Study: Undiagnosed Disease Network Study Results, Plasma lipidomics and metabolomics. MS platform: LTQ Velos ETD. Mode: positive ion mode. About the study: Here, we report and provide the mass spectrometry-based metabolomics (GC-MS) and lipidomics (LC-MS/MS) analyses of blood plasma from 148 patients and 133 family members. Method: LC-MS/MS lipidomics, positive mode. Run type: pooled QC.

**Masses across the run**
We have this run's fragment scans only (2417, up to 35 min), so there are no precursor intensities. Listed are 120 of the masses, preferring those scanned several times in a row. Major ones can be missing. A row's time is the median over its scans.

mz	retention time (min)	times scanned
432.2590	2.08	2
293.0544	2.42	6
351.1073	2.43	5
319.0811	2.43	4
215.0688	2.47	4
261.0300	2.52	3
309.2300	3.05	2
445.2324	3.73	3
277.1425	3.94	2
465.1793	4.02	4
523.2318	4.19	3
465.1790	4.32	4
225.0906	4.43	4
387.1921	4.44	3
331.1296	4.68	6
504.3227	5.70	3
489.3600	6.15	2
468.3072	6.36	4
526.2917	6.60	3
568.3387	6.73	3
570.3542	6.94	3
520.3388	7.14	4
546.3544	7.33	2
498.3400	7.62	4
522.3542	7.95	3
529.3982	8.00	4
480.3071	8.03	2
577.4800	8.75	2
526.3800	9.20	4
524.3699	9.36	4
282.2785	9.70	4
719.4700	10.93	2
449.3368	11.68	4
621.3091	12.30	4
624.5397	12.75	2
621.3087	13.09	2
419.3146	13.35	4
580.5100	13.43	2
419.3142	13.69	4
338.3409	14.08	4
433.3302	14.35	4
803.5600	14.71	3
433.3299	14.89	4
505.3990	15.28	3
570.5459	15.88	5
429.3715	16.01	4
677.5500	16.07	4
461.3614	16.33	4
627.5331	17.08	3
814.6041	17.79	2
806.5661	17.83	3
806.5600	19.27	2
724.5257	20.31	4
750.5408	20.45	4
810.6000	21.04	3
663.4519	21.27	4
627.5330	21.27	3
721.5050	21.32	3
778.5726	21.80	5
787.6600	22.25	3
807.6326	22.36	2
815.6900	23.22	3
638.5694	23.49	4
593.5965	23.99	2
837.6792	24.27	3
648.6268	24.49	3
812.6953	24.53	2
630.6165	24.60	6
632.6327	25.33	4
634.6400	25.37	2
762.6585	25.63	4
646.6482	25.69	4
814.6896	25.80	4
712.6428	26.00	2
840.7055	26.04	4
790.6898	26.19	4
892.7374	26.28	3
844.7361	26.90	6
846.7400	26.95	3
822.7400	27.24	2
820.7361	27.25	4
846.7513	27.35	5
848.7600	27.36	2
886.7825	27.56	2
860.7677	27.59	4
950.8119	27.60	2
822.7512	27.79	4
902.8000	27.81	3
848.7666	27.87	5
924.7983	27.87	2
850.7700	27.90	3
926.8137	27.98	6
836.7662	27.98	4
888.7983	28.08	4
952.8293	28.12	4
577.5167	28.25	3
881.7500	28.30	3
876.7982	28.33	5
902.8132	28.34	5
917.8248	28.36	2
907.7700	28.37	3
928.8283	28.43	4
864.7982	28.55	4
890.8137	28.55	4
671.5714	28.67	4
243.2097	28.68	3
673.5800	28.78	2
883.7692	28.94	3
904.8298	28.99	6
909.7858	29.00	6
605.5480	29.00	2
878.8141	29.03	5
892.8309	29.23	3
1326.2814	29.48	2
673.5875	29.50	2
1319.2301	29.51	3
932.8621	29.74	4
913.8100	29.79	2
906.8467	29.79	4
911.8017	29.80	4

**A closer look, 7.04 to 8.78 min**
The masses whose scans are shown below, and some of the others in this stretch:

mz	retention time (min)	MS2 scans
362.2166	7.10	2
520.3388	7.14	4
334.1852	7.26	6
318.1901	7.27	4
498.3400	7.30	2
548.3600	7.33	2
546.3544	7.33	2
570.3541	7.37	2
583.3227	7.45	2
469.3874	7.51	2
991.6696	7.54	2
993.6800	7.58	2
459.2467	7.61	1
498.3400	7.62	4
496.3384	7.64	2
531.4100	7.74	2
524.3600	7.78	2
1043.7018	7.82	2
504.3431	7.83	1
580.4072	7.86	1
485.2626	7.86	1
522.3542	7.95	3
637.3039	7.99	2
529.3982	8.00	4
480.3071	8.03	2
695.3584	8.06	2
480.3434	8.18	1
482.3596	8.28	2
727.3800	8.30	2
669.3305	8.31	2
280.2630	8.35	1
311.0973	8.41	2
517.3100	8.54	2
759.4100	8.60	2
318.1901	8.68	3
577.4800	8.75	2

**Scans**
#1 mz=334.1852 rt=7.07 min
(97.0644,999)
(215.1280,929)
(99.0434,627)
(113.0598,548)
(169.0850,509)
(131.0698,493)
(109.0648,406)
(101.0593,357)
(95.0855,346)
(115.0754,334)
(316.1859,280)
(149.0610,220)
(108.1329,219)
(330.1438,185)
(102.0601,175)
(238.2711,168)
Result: Likely formula C15H24O7 ([M+NH4]+, ion C15H28NO7+). A better scan would help confirm this.
Peak assignments:
  95.0855 C7H11+
  97.0644 C6H9O+
  99.0434 C5H7O2+
  101.0593 C5H9O2+
  109.0648 C7H9O+
  113.0598 C6H9O2+
  115.0754 C6H11O2+
  131.0698 C6H11O3+
  169.0850 C9H13O3+ (loss of C6H15NO4)
  215.1280 C11H19O4+ (loss of C4H9NO3)

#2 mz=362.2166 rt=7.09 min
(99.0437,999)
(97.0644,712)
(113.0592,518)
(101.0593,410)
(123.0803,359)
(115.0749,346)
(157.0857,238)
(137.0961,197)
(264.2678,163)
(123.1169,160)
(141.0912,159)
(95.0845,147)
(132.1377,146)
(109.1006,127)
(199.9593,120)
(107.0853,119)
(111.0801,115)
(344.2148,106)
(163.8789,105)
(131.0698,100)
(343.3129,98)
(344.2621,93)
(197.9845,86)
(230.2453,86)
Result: Likely formula C17H28O7 ([M+NH4]+, ion C17H32NO7+).
Peak assignments:
  95.0845 C7H11+
  97.0644 C6H9O+
  99.0437 C5H7O2+
  101.0593 C5H9O2+
  107.0853 C8H11+
  109.1006 C8H13+
  111.0801 C7H11O+
  113.0592 C6H9O2+
  115.0749 C6H11O2+
  123.0803 C8H11O+
  123.1169 C9H15+
  131.0698 C6H11O3+
  137.0961 C9H13O+
  141.0912 C8H13O2+
  157.0857 C8H13O3+

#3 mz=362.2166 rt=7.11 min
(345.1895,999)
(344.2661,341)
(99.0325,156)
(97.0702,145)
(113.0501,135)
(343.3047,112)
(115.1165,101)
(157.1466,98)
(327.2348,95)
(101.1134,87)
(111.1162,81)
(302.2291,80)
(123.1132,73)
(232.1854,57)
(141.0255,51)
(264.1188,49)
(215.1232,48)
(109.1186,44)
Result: Likely formula C17H28O7 ([M+NH4]+, ion C17H32NO7+). A better scan would help confirm this.
Peak assignments:
  111.1162 C8H15+
  345.1895 C17H29O7+ (loss of NH3)

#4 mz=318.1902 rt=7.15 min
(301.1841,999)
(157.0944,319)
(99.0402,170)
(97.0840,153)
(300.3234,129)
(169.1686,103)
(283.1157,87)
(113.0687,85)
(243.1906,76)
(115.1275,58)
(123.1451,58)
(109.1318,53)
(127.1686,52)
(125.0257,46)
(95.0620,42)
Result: Ion formula C15H28NO6+; adduct and structure open. A better scan would help confirm this. Much of the strong signal is not assigned to this ion.

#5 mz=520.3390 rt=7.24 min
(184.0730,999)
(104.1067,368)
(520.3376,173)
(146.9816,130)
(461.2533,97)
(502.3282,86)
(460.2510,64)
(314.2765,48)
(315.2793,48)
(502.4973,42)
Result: Tentatively the lipid LPC 18:2 (C26H50NO7P, [M+H]+).
Peak assignments:
  104.1067 C5H14NO+
  184.0730 C5H15NO4P+
  502.3282 C26H49NO6P+ (loss of H2O)
  520.3376 C26H51NO7P+ precursor

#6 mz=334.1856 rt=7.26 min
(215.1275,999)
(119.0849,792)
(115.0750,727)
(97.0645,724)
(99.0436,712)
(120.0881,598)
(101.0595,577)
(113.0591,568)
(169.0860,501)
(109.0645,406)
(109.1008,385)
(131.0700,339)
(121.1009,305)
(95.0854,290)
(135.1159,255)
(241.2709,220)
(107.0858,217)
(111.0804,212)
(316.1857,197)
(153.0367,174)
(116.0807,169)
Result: Likely formula C15H24O7 ([M+NH4]+, ion C15H28NO7+). A better scan would help confirm this.
Peak assignments:
  95.0854 C7H11+
  97.0645 C6H9O+
  99.0436 C5H7O2+
  101.0595 C5H9O2+
  107.0858 C8H11+
  109.0645 C7H9O+
  109.1008 C8H13+
  111.0804 C7H11O+
  113.0591 C6H9O2+
  115.0750 C6H11O2+
  119.0849 C9H11+
  121.1009 C9H13+
  131.0700 C6H11O3+
  135.1159 C10H15+ (loss of C5H13NO7)
  169.0860 C9H13O3+ (loss of C6H15NO4)
  215.1275 C11H19O4+ (loss of C4H9NO3)

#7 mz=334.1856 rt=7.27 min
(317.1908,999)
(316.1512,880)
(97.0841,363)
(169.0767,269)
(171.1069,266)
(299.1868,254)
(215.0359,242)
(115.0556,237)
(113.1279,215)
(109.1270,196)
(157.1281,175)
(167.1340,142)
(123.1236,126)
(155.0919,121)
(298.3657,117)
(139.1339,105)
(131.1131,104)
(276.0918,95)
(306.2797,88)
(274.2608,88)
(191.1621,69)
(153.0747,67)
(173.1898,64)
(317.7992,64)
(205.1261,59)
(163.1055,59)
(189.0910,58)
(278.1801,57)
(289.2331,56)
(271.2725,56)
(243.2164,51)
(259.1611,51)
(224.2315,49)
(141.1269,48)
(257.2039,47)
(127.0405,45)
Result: Ion formula C15H28NO7+; adduct and structure open. A better scan would help confirm this.

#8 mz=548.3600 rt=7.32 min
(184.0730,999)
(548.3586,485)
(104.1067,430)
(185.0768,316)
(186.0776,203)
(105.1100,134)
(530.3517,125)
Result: Tentatively the lipid LPC 20:3 (C28H52NO7P, [M+H]+). What was isolated is the M+2 isotope of that ion.

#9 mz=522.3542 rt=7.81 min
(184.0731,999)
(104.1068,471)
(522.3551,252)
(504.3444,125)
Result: Lipid: LPC 18:1 (C26H52NO7P, [M+H]+).
Peak assignments:
  104.1068 C5H14NO+
  184.0731 C5H15NO4P+
  504.3444 C26H51NO6P+ (loss of H2O)
  522.3551 C26H53NO7P+ precursor

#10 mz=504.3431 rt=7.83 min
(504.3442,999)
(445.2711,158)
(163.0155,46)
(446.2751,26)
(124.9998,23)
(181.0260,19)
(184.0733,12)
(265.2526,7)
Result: Ion formula C26H51NO6P+; adduct and structure open.
Peak assignments:
  124.9998 C2H6O4P+
  163.0155 C5H8O4P+
  181.0260 C5H10O5P+
  184.0733 C5H15NO4P+
  265.2526 C18H33O+
  445.2711 C23H42O6P+ (loss of C3H9N)
  504.3442 C26H51NO6P+ precursor

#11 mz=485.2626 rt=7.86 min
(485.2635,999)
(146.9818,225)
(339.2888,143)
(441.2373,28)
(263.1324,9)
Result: Likely formula C23H43O7P ([M+Na]+, ion C23H43NaO7P+). Class: Glycerophospholipids.
Structure candidates for C23H43O7P [M+Na]+, most likely first:
  CCCCCCCCC=CCCCCCCCC(=O)OCC(O)COP1(=O)OCCO1 (in silico): 0.17
  C=COP(=O)(O)OCC(O)COC(=O)CCCCCCCC=CCCCCCCCC (in silico): 0.03
  other: 0.80
Peak assignments:
  146.9818 C2H5NaO4P+
  339.2888 C21H39O3+ (loss of C2H4NaO4P)
  485.2635 C23H43NaO7P+ precursor

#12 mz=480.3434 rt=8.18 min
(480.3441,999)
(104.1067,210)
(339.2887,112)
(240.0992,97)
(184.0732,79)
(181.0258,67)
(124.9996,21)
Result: Likely formula C24H50NO6P ([M+H]+, ion C24H51NO6P+).
Peak assignments:
  104.1067 C5H14NO+
  124.9996 C2H6O4P+
  181.0258 C5H10O5P+
  184.0732 C5H15NO4P+
  240.0992 C8H19NO5P+
  339.2887 C21H39O3+
  480.3441 C24H51NO6P+ precursor

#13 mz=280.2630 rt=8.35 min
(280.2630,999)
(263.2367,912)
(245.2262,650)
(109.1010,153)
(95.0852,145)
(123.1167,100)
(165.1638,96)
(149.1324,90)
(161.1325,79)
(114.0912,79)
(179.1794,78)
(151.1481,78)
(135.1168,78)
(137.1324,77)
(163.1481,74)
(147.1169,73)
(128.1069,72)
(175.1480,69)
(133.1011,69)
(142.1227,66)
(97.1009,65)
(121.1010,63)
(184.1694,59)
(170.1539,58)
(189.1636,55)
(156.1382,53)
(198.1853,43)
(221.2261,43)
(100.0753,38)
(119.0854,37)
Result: Ion formula C18H34NO+; adduct and structure open. Class: Fatty Acyls.
Peak assignments:
  95.0852 C7H11+ (loss of C11H23NO)
  97.1009 C7H13+ (loss of C11H21NO)
  100.0753 C5H10NO+ (loss of C13H24)
  109.1010 C8H13+ (loss of C10H21NO)
  114.0912 C6H12NO+ (loss of C12H22)
  119.0854 C9H11+
  121.1010 C9H13+ (loss of C9H21NO)
  123.1167 C9H15+ (loss of C9H19NO)
  128.1069 C7H14NO+ (loss of C11H20)
  133.1011 C10H13+
  135.1168 C10H15+ (loss of C8H19NO)
  137.1324 C10H17+ (loss of C8H17NO)
  142.1227 C8H16NO+ (loss of C10H18)
  147.1169 C11H15+
  149.1324 C11H17+ (loss of C7H17NO)
  151.1481 C11H19+ (loss of C7H15NO)
  156.1382 C9H18NO+ (loss of C9H16)
  163.1481 C12H19+ (loss of C6H15NO)
  165.1638 C12H21+ (loss of C6H13NO)
  170.1539 C10H20NO+ (loss of C8H14)
  179.1794 C13H23+ (loss of C5H11NO)
  184.1694 C11H22NO+ (loss of C7H12)
  198.1853 C12H24NO+ (loss of C6H10)
  221.2261 C16H29+ (loss of C2H5NO)
  245.2262 C18H29+ (loss of H2O + NH3)
  263.2367 C18H31O+ (loss of NH3)
  280.2630 C18H34NO+ precursor

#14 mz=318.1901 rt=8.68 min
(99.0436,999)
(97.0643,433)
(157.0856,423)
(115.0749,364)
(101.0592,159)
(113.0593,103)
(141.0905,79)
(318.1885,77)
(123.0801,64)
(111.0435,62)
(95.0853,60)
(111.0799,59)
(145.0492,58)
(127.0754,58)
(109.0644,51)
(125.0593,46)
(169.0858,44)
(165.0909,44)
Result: Likely formula C15H24O6 ([M+NH4]+, ion C15H28NO6+).
Peak assignments:
  95.0853 C7H11+
  97.0643 C6H9O+
  99.0436 C5H7O2+
  101.0592 C5H9O2+
  109.0644 C7H9O+
  111.0435 C6H7O2+
  111.0799 C7H11O+
  113.0593 C6H9O2+
  115.0749 C6H11O2+
  123.0801 C8H11O+ (loss of C7H17NO5)
  125.0593 C7H9O2+ (loss of C8H19NO4)
  127.0754 C7H11O2+ (loss of C8H17NO4)
  141.0905 C8H13O2+ (loss of C7H15NO4)
  145.0492 C6H9O4+ (loss of C9H19NO2)
  157.0856 C8H13O3+ (loss of C7H15NO3)
  165.0909 C10H13O2+
  169.0858 C9H13O3+ (loss of C6H15NO3)
  318.1885 C15H28NO6+ precursor

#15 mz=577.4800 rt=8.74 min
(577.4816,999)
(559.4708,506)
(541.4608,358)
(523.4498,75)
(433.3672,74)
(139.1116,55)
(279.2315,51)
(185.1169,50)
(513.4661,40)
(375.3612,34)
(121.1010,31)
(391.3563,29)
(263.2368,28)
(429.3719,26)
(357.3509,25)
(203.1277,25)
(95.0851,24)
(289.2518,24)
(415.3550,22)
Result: Ion formula C36H65O5+; adduct and structure open.
Peak assignments:
  95.0851 C7H11+
  121.1010 C9H13+
  139.1116 C9H15O+
  185.1169 C10H17O3+
  203.1277 C10H19O4+
  263.2368 C18H31O+
  279.2315 C18H31O2+
  289.2518 C20H33O+
  357.3509 C26H45+
  375.3612 C26H47O+
  391.3563 C26H47O2+ (loss of C10H18O3)
  415.3550 C28H47O2+ (loss of C8H18O3)
  429.3719 C29H49O2+ (loss of C7H16O3)
  433.3672 C28H49O3+ (loss of C8H16O2)
  513.4661 C35H61O2+ (loss of CH2O2 + H2O)
  523.4498 C36H59O2+ (loss of 3 H2O)
  541.4608 C36H61O3+ (loss of 2 H2O)
  559.4708 C36H63O4+ (loss of H2O)
  577.4816 C36H65O5+ precursor

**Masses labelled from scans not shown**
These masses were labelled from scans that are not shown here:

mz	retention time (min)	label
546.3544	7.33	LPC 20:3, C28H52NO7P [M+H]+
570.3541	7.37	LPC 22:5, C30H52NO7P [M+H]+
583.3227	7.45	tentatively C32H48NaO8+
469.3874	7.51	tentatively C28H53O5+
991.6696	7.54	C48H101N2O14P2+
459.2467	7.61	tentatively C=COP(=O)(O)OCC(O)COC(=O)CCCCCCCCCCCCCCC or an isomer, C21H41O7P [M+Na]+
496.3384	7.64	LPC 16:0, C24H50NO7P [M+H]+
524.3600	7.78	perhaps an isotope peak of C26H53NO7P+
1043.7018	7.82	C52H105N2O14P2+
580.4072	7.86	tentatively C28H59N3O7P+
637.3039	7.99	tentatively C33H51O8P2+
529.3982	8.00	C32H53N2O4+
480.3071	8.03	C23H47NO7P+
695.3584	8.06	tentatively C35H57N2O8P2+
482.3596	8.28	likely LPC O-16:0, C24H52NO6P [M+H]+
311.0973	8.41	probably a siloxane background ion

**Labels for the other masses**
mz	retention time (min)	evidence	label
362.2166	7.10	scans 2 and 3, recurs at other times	probably C17H28O7 [M+NH4]+ (perhaps background, or a peak's tail)
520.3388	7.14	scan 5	tentatively LPC 18:2, C26H50NO7P [M+H]+
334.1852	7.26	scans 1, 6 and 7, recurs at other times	probably C15H24O7 [M+NH4]+ (perhaps background, or a peak's tail)
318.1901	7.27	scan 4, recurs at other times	probably C15H28NO6+ (the spectrum may be mixed) (perhaps background, or a peak's tail)
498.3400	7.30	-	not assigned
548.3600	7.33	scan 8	perhaps an isotope peak of C28H53NO7P+
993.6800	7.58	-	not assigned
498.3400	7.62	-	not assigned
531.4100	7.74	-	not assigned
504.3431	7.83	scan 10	C26H51NO6P+
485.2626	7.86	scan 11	probably C23H43O7P [M+Na]+
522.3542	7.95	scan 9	LPC 18:1, C26H52NO7P [M+H]+
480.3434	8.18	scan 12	probably C24H50NO6P [M+H]+
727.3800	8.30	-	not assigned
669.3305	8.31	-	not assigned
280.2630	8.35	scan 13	C18H34NO+
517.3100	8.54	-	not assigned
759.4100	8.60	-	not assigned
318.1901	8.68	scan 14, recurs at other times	probably C15H24O6 [M+NH4]+ (perhaps background, or a peak's tail)
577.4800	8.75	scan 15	C36H65O5+